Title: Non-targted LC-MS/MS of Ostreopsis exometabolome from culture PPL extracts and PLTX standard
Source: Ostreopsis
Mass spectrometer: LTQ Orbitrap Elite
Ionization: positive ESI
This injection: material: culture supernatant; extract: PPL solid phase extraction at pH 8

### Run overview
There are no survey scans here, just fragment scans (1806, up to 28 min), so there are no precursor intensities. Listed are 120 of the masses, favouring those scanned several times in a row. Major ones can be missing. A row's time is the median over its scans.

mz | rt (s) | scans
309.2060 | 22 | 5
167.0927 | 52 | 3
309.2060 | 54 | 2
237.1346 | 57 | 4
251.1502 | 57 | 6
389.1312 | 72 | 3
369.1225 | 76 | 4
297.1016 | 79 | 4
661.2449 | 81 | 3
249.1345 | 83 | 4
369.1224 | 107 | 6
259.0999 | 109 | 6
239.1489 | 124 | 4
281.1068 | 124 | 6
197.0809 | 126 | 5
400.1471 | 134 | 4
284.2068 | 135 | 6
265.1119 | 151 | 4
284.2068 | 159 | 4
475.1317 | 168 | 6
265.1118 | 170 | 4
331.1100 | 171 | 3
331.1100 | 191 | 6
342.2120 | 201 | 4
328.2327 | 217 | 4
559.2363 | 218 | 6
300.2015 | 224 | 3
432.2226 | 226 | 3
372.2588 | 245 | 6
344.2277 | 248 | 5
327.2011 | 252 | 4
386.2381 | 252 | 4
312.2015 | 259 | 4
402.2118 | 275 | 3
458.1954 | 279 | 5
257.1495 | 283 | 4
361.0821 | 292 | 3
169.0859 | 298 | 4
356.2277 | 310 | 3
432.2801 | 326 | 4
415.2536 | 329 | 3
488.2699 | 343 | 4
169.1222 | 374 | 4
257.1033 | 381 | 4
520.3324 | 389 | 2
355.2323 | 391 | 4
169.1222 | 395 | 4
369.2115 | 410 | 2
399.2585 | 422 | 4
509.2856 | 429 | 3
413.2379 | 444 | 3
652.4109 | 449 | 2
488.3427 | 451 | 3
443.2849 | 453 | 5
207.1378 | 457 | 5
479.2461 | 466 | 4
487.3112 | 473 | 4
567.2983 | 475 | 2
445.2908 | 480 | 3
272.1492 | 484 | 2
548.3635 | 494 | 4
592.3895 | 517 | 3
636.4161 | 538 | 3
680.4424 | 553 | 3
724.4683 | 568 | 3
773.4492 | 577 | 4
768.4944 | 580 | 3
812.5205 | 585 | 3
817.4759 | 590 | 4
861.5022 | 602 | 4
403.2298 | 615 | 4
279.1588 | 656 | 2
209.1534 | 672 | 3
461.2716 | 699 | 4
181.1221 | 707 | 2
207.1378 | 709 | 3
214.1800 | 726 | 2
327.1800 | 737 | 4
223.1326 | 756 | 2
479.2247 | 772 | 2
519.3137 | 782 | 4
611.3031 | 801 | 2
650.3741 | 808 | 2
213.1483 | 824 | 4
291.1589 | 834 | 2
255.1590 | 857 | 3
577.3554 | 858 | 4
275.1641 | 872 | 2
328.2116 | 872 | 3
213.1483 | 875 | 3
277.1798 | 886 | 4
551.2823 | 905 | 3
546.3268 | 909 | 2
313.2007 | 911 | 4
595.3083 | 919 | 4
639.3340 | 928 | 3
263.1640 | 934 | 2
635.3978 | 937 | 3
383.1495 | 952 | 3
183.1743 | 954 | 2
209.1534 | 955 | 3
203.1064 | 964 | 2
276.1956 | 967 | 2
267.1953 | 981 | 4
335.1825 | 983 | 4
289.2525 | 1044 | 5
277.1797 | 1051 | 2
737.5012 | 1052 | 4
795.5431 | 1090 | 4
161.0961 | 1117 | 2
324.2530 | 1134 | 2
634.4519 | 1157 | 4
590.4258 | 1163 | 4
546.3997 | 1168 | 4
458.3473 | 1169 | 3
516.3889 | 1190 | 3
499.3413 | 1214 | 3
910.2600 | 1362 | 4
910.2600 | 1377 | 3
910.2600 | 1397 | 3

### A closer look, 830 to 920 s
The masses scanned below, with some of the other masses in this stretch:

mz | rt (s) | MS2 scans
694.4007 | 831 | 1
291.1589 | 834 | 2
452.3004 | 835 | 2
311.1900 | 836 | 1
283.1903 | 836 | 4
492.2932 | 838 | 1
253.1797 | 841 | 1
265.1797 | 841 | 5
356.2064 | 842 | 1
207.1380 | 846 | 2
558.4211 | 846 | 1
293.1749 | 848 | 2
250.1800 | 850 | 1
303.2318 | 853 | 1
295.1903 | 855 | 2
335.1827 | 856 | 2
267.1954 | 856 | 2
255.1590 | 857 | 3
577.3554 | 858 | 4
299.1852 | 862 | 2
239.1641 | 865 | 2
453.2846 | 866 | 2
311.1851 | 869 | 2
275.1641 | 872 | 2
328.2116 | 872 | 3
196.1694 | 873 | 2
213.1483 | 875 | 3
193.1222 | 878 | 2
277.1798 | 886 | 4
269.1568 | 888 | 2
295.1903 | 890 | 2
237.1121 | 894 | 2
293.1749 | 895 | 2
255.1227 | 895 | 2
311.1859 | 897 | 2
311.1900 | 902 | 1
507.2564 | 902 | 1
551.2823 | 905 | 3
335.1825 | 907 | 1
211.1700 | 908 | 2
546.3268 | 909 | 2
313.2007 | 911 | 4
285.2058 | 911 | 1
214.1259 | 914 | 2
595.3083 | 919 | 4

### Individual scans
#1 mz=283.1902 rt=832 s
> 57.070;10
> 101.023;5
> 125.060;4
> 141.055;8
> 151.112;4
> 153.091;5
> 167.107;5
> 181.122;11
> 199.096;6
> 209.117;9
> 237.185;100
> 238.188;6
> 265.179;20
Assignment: C16H27O4+; most likely C16H26O4 as [M+H]+. No structure assigned. (p = 0.99).
Annotated peaks: 265.179 = C16H25O3+ (H2O lost); 237.185 = C15H25O2+ (CH2O2 lost); 209.117 = C12H17O3+ (C4H10O lost); 199.096 = C10H15O4+ (C6H12 lost); 181.122 = C11H17O2+; 167.107 = C10H15O2+; 153.091 = C9H13O2+; 151.112 = C10H15O+; 141.055 = C7H9O3+; 125.060 = C7H9O2+; 101.023 = C4H5O3+; 57.070 = C4H9+

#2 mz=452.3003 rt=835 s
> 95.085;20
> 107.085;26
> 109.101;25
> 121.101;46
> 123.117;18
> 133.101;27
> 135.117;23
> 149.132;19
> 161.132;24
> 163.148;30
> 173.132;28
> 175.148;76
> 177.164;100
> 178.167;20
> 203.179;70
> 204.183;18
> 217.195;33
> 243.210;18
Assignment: The ion is C25H42NO6+. (p = 1.00).
Annotated peaks: 243.210 = C18H27+; 217.195 = C16H25+; 203.179 = C15H23+; 177.164 = C13H21+; 175.148 = C13H19+; 173.132 = C13H17+; 163.148 = C12H19+; 161.132 = C12H17+; 149.132 = C11H17+; 135.117 = C10H15+; 133.101 = C10H13+; 123.117 = C9H15+; 121.101 = C9H13+; 109.101 = C8H13+; 107.085 = C8H11+; 95.085 = C7H11+

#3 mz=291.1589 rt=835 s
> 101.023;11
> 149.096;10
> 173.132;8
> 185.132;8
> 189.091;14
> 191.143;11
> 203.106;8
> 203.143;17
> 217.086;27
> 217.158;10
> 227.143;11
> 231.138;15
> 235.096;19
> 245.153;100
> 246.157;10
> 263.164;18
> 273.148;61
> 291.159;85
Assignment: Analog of Terrecyclic Acid (C=C1C(=O)CC2C3CCC(C(=O)O)C12CC3(C)C); mass difference +42.0106, +C2H2O. Likely C17H22O4, observed as [M+H]+. Most simply an acetyl group added, position undetermined. The link is tentative.
Annotated peaks: 291.159 = C17H23O4+ precursor; 273.148 = C17H21O3+ (H2O lost); 263.164 = C16H23O3+ (CO lost); 245.153 = C16H21O2+ (CH2O2 lost); 235.096 = C13H15O4+ (C4H8 lost); 231.138 = C15H19O2+ (C2H4O2 lost); 227.143 = C16H19O+ (CH2O2 + H2O lost); 217.158 = C15H21O+ (C2H2O3 lost); 217.086 = C13H13O3+ (C4H10O lost); 203.143 = C14H19O+ (C3H4O3 lost); 203.106 = C13H15O2+ (C4H8O2 lost); 189.091 = C12H13O2+; 185.132 = C14H17+; 149.096 = C10H13O+

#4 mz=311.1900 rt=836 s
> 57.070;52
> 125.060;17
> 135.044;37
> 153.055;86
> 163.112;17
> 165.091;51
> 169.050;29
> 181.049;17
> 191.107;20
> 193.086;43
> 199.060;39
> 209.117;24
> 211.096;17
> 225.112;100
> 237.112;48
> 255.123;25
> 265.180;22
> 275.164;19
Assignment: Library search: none. No formula scored well. Fragments with one fitting formula: 163.112 C11H15O+, 57.070 C4H9+.

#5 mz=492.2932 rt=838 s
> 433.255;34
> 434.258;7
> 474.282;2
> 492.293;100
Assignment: Best ion formula, uncertain: C25H43NNaO7+. (p = 0.57).
Annotated peaks: 492.293 = C25H43NNaO7+ precursor; 474.282 = C25H41NNaO6+ (H2O lost); 433.255 = C23H38NaO6+ (C2H5NO lost)

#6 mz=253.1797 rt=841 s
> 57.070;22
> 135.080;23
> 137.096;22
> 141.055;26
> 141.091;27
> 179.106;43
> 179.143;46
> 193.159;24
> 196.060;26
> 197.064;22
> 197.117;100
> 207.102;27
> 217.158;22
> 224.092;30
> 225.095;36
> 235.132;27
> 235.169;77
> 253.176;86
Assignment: C15H25O3+; most likely C15H24O3 as [M+H]+. No structure assigned. (p = 0.92).
Annotated peaks: 235.169 = C15H23O2+ (H2O lost); 217.158 = C15H21O+ (2 H2O lost); 197.117 = C11H17O3+ (C4H8 lost); 193.159 = C13H21O+ (C2H4O2 lost); 179.143 = C12H19O+ (C3H6O2 lost); 179.106 = C11H15O2+ (C4H10O lost); 141.091 = C8H13O2+; 141.055 = C7H9O3+; 137.096 = C9H13O+; 135.080 = C9H11O+; 57.070 = C4H9+

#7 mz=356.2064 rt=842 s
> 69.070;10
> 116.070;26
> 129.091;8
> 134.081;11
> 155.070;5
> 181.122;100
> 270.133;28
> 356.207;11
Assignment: The ion is C18H30NO6+. (p = 0.90).
Annotated peaks: 356.207 = C18H30NO6+ precursor; 270.133 = C13H20NO5+ (C5H10O lost); 181.122 = C11H17O2+; 155.070 = C8H11O3+; 134.081 = C5H12NO3+; 129.091 = C7H13O2+; 116.070 = C5H10NO2+; 69.070 = C5H9+

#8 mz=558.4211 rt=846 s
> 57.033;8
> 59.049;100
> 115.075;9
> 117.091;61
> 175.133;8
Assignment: [M+NH4]+ of C27H56O10: PPG (9), CC(O)COC(C)COC(C)COC(C)COC(C)COC(C)COC(C)COC(C)COC(C)CO. (p = 0.97). Class: Organooxygen compounds.
Annotated peaks: 175.133 = C9H19O3+; 117.091 = C6H13O2+; 115.075 = C6H11O2+; 59.049 = C3H7O+; 57.033 = C3H5O+
Candidates for C27H56O10 [M+NH4]+, with the chance of each: 97% PPG (9), CC(O)COC(C)COC(C)COC(C)COC(C)COC(C)COC(C)COC(C)COC(C)CO; 3% none of these

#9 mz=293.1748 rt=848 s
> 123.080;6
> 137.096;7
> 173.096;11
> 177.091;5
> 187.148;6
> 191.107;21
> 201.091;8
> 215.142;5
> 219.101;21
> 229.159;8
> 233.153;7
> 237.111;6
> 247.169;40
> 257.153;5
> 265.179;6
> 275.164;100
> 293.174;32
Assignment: C17H25O4+; most likely C17H24O4 as [M+H]+. No structure assigned. (p = 0.83).
Annotated peaks: 293.174 = C17H25O4+ precursor; 275.164 = C17H23O3+ (H2O lost); 265.179 = C16H25O3+ (CO lost); 257.153 = C17H21O2+ (2 H2O lost); 247.169 = C16H23O2+ (CH2O2 lost); 237.111 = C13H17O4+ (C4H8 lost); 233.153 = C15H21O2+ (C2H4O2 lost); 229.159 = C16H21O+ (CH2O2 + H2O lost); 219.101 = C13H15O3+ (C4H10O lost); 215.142 = C15H19O+ (C2H6O3 lost); 191.107 = C12H15O2+; 187.148 = C14H19+; 177.091 = C11H13O2+; 173.096 = C12H13O+; 137.096 = C9H13O+; 123.080 = C8H11O+

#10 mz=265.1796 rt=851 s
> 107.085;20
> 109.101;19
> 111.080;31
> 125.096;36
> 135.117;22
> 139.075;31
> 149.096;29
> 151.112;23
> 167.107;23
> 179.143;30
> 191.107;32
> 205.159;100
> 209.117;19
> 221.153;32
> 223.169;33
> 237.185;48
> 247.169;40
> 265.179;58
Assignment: The ion is C16H25O3+. (p = 1.00).
Annotated peaks: 265.179 = C16H25O3+ precursor; 247.169 = C16H23O2+ (H2O lost); 237.185 = C15H25O2+ (CO lost); 223.169 = C14H23O2+ (C2H2O lost); 221.153 = C14H21O2+ (C2H4O lost); 209.117 = C12H17O3+ (C4H8 lost); 205.159 = C14H21O+ (C2H4O2 lost); 191.107 = C12H15O2+ (C4H10O lost); 179.143 = C12H19O+ (C4H6O2 lost); 167.107 = C10H15O2+ (C6H10O lost); 151.112 = C10H15O+; 149.096 = C10H13O+; 139.075 = C8H11O2+; 135.117 = C10H15+; 125.096 = C8H13O+; 111.080 = C7H11O+; 109.101 = C8H13+; 107.085 = C8H11+

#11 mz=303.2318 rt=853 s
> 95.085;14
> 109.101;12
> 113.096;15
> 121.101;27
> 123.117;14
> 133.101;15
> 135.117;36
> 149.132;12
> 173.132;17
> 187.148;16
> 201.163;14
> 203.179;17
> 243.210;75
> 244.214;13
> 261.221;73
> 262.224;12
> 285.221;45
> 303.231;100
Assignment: The ion is C20H31O2+. (p = 1.00).
Annotated peaks: 303.231 = C20H31O2+ precursor; 285.221 = C20H29O+ (H2O lost); 261.221 = C18H29O+ (C2H2O lost); 243.210 = C18H27+ (C2H4O2 lost); 203.179 = C15H23+; 201.163 = C15H21+; 187.148 = C14H19+; 173.132 = C13H17+; 149.132 = C11H17+; 135.117 = C10H15+; 133.101 = C10H13+; 123.117 = C9H15+; 121.101 = C9H13+; 113.096 = C7H13O+; 109.101 = C8H13+; 95.085 = C7H11+

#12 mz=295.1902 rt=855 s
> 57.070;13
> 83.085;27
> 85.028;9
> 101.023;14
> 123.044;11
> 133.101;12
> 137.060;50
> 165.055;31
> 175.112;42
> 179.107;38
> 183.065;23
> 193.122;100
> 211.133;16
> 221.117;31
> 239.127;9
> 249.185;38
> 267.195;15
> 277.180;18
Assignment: The ion is C17H27O4+. (p = 0.99).
Annotated peaks: 277.180 = C17H25O3+ (H2O lost); 267.195 = C16H27O3+ (CO lost); 249.185 = C16H25O2+ (CH2O2 lost); 239.127 = C13H19O4+ (C4H8 lost); 221.117 = C13H17O3+ (C4H10O lost); 211.133 = C12H19O3+ (C5H8O lost); 193.122 = C12H17O2+; 183.065 = C9H11O4+; 179.107 = C11H15O2+; 175.112 = C12H15O+; 165.055 = C9H9O3+; 137.060 = C8H9O2+; 133.101 = C10H13+; 123.044 = C7H7O2+; 101.023 = C4H5O3+; 85.028 = C4H5O2+; 83.085 = C6H11+; 57.070 = C4H9+

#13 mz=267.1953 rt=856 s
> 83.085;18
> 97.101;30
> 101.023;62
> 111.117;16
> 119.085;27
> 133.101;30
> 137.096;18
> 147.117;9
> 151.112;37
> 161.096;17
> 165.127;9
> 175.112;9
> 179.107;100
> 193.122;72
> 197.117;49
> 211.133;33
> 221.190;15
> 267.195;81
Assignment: The ion is C16H27O3+. (p = 1.00).
Annotated peaks: 267.195 = C16H27O3+ precursor; 221.190 = C15H25O+ (CH2O2 lost); 211.133 = C12H19O3+ (C4H8 lost); 197.117 = C11H17O3+ (C5H10 lost); 193.122 = C12H17O2+ (C4H10O lost); 179.107 = C11H15O2+ (C5H12O lost); 165.127 = C11H17O+; 151.112 = C10H15O+; 147.117 = C11H15+; 137.096 = C9H13O+; 133.101 = C10H13+; 119.085 = C9H11+; 111.117 = C8H15+; 101.023 = C4H5O3+; 97.101 = C7H13+; 83.085 = C6H11+

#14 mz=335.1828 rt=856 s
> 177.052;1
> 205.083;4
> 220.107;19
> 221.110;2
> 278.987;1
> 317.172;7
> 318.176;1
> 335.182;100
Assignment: C17H28NaO5+; most likely C17H28O5 as [M+Na]+. No structure assigned. (p = 0.78).
Annotated peaks: 335.182 = C17H28NaO5+ precursor; 317.172 = C17H26NaO4+ (H2O lost); 205.083 = C10H14NaO3+; 177.052 = C8H10NaO3+

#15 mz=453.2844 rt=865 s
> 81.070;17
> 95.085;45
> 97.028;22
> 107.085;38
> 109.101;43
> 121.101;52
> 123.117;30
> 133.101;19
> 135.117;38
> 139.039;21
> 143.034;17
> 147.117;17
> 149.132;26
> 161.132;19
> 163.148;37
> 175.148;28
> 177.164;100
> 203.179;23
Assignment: The ion is C25H41O7+. (p = 0.93).
Annotated peaks: 203.179 = C15H23+; 177.164 = C13H21+; 175.148 = C13H19+; 163.148 = C12H19+; 161.132 = C12H17+; 149.132 = C11H17+; 147.117 = C11H15+; 143.034 = C6H7O4+; 139.039 = C7H7O3+; 135.117 = C10H15+; 133.101 = C10H13+; 123.117 = C9H15+; 121.101 = C9H13+; 109.101 = C8H13+; 107.085 = C8H11+; 97.028 = C5H5O2+; 95.085 = C7H11+; 81.070 = C6H9+

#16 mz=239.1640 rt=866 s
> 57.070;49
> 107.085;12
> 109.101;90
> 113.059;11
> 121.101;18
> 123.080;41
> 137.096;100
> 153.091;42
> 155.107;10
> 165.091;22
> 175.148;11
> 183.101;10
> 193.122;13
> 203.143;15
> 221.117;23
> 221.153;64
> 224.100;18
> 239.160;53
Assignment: C14H23O3+; most likely C14H22O3 as [M+H]+. No structure assigned. (p = 0.89).
Annotated peaks: 221.153 = C14H21O2+ (H2O lost); 203.143 = C14H19O+ (2 H2O lost); 193.122 = C12H17O2+ (C2H6O lost); 183.101 = C10H15O3+ (C4H8 lost); 175.148 = C13H19+ (CH2O2 + H2O lost); 165.091 = C10H13O2+ (C4H10O lost); 155.107 = C9H15O2+ (C5H8O lost); 153.091 = C9H13O2+ (C5H10O lost); 137.096 = C9H13O+; 123.080 = C8H11O+; 121.101 = C9H13+; 113.059 = C6H9O2+; 109.101 = C8H13+; 107.085 = C8H11+; 57.070 = C4H9+

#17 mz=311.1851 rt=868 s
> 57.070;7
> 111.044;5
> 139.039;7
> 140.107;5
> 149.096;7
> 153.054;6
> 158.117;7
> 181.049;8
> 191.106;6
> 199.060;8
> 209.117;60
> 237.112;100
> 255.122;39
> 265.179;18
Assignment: The ion is C17H27O5+. (p = 0.99).
Annotated peaks: 265.179 = C16H25O3+ (CH2O2 lost); 255.122 = C13H19O5+ (C4H8 lost); 237.112 = C13H17O4+ (C4H10O lost); 209.117 = C12H17O3+; 199.060 = C9H11O5+; 191.106 = C12H15O2+; 181.049 = C9H9O4+; 153.054 = C8H9O3+; 149.096 = C10H13O+; 139.039 = C7H7O3+; 111.044 = C6H7O2+; 57.070 = C4H9+

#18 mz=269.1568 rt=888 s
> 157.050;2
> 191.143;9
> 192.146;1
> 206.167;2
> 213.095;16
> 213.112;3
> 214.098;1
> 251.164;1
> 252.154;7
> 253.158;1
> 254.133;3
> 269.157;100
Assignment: C15H25O2S+; most likely C15H24O2S as [M+H]+. No structure assigned. (p = 0.90). Class: Benzene and substituted derivatives.
Annotated peaks: 269.157 = C15H25O2S+ precursor; 254.133 = C14H22O2S+•; 252.154 = C15H24OS+•; 213.095 = C11H17O2S+ (C4H8 lost); 206.167 = C14H22O+•; 191.143 = C13H19O+ (C2H6OS lost)
Candidates for C15H24O2S [M+H]+, with the chance of each: 48% 2,6-ditert-butyl-4-methylsulfinylphenol, CS(=O)c1cc(C(C)(C)C)c(O)c(C(C)(C)C)c1; 52% none of these

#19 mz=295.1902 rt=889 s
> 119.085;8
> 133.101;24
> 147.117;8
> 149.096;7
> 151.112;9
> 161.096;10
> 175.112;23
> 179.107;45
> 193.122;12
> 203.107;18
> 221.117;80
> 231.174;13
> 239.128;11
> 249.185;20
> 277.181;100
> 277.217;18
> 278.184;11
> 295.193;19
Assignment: C17H27O4+; most likely C17H26O4 as [M+H]+. No structure assigned. (p = 0.94).
Annotated peaks: 295.193 = C17H27O4+ precursor; 249.185 = C16H25O2+ (CH2O2 lost); 239.128 = C13H19O4+ (C4H8 lost); 231.174 = C16H23O+ (CH2O2 + H2O lost); 221.117 = C13H17O3+ (C4H10O lost); 193.122 = C12H17O2+; 179.107 = C11H15O2+; 175.112 = C12H15O+; 161.096 = C11H13O+; 151.112 = C10H15O+; 149.096 = C10H13O+; 147.117 = C11H15+; 133.101 = C10H13+; 119.085 = C9H11+
Candidates for C17H26O4 [M+H]+, with the chance of each: 15% CC(C)(C)C1=CC(O)(CCC(=O)O)C=C(C(C)(C)C)C1=O; 85% none of these

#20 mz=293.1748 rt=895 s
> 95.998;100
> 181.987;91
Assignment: The ion is C17H25O4+. A better scan would help confirm this.

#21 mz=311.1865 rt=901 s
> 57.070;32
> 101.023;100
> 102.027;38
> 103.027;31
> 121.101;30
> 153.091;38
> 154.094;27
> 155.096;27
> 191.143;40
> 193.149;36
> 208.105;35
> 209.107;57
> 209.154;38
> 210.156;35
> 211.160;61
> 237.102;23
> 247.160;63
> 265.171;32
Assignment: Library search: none. No formula scored well. Fragments with one fitting formula: 153.091 C9H13O2+, 121.101 C9H13+, 101.023 C4H5O3+, 57.070 C4H9+.

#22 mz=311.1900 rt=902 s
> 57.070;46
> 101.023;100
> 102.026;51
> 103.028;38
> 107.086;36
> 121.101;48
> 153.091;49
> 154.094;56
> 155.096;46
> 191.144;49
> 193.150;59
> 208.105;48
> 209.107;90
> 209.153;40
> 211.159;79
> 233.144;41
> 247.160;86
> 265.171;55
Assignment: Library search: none. No formula scored well. Precursor loses C6H6 to 233.144. Fragments with one fitting formula: 121.101 C9H13+, 107.086 C8H11+, 101.023 C4H5O3+, 57.070 C4H9+.

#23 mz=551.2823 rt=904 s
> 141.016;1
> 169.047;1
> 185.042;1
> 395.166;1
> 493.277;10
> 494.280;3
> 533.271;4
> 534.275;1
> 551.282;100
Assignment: C27H44NaO10+; most likely C27H44O10 as [M+Na]+. No structure assigned. (p = 0.73).
Annotated peaks: 551.282 = C27H44NaO10+ precursor; 533.271 = C27H42NaO9+ (H2O lost); 493.277 = C25H42NaO8+ (C2H2O2 lost); 395.166 = C18H28NaO8+; 185.042 = C6H10NaO5+; 169.047 = C6H10NaO4+; 141.016 = C4H6NaO4+

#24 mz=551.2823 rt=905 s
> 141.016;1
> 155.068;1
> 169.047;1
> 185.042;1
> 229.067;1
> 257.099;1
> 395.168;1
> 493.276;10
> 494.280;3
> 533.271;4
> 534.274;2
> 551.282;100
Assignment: C27H44NaO10+; most likely C27H44O10 as [M+Na]+. No structure assigned. (p = 0.72).
Annotated peaks: 551.282 = C27H44NaO10+ precursor; 533.271 = C27H42NaO9+ (H2O lost); 493.276 = C25H42NaO8+ (C2H2O2 lost); 257.099 = C10H18NaO6+; 229.067 = C8H14NaO6+; 185.042 = C6H10NaO5+; 169.047 = C6H10NaO4+; 155.068 = C6H12NaO3+; 141.016 = C4H6NaO4+

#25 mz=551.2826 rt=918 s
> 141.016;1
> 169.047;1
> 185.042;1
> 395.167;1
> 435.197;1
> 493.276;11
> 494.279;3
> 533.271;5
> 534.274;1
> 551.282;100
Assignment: C27H44NaO10+; most likely C27H44O10 as [M+Na]+. No structure assigned. (p = 0.73).
Annotated peaks: 551.282 = C27H44NaO10+ precursor; 533.271 = C27H42NaO9+ (H2O lost); 493.276 = C25H42NaO8+ (C2H2O2 lost); 435.197 = C21H32NaO8+; 395.167 = C18H28NaO8+; 185.042 = C6H10NaO5+; 169.047 = C6H10NaO4+; 141.016 = C4H6NaO4+

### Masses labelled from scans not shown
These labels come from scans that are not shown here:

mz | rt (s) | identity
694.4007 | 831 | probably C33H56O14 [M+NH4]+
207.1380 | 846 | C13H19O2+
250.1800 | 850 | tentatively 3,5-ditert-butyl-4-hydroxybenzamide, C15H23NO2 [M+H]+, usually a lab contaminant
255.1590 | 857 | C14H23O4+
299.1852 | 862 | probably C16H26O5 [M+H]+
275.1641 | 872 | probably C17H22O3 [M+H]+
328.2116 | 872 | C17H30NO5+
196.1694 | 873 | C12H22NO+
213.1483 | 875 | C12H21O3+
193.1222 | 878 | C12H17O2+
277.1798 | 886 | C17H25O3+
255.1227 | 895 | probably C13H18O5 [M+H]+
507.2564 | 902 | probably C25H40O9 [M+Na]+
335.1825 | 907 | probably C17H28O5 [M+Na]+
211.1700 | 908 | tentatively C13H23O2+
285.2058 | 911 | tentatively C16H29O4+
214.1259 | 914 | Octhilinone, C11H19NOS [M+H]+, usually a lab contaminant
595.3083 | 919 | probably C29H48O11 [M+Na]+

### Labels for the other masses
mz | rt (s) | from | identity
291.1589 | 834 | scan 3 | probably C17H22O4 [M+H]+
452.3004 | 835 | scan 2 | C25H42NO6+
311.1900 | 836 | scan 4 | unknown
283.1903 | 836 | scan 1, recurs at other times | probably C16H26O4 [M+H]+ (perhaps background, or a peak's tail)
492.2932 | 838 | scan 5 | tentatively C25H43NNaO7+
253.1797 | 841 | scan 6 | probably C15H24O3 [M+H]+
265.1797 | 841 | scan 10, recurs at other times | C16H25O3+ (perhaps background, or a peak's tail)
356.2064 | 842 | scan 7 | C18H30NO6+
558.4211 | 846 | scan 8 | PPG (9), C27H56O10 [M+NH4]+, usually a lab contaminant
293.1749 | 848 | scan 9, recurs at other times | probably C17H24O4 [M+H]+ (perhaps background, or a peak's tail)
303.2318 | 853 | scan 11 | C20H31O2+
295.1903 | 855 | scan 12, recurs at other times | C17H27O4+ (perhaps background, or a peak's tail)
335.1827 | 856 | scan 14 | probably C17H28O5 [M+Na]+
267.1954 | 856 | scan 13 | C16H27O3+
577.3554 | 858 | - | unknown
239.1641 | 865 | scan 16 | probably C14H22O3 [M+H]+
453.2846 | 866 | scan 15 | C25H41O7+
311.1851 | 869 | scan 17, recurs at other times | C17H27O5+ (perhaps background, or a peak's tail)
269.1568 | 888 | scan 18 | probably C15H24O2S [M+H]+
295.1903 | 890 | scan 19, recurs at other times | probably C17H26O4 [M+H]+ (perhaps background, or a peak's tail)
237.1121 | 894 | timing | probably [M+H-H2O]+ of the molecule that gives 255.1227 (C13H18O5)
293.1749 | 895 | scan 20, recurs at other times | probably C17H25O4+ (perhaps background, or a peak's tail)
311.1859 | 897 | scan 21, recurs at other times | unknown (perhaps background, or a peak's tail)
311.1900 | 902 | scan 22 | unknown
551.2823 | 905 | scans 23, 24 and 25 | probably C27H44O10 [M+Na]+
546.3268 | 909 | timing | probably [M+NH4]+ of the molecule that gives 551.2823 (C27H44O10)
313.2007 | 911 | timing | probably [M+H]+ of the molecule that gives 335.1825 (C17H28O5)

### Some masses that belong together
- At 895 s, 2 masses probably come from one molecule, C13H18O5: 255.1227 [M+H]+ and 237.1121 [M+H-H2O]+.
- At 905 s, 2 masses probably come from one molecule, C27H44O10: 551.2823 [M+Na]+ and 546.3268 [M+NH4]+.
- At 907 s, 2 masses probably come from one molecule, C17H28O5: 335.1825 [M+Na]+ and 313.2007 [M+H]+.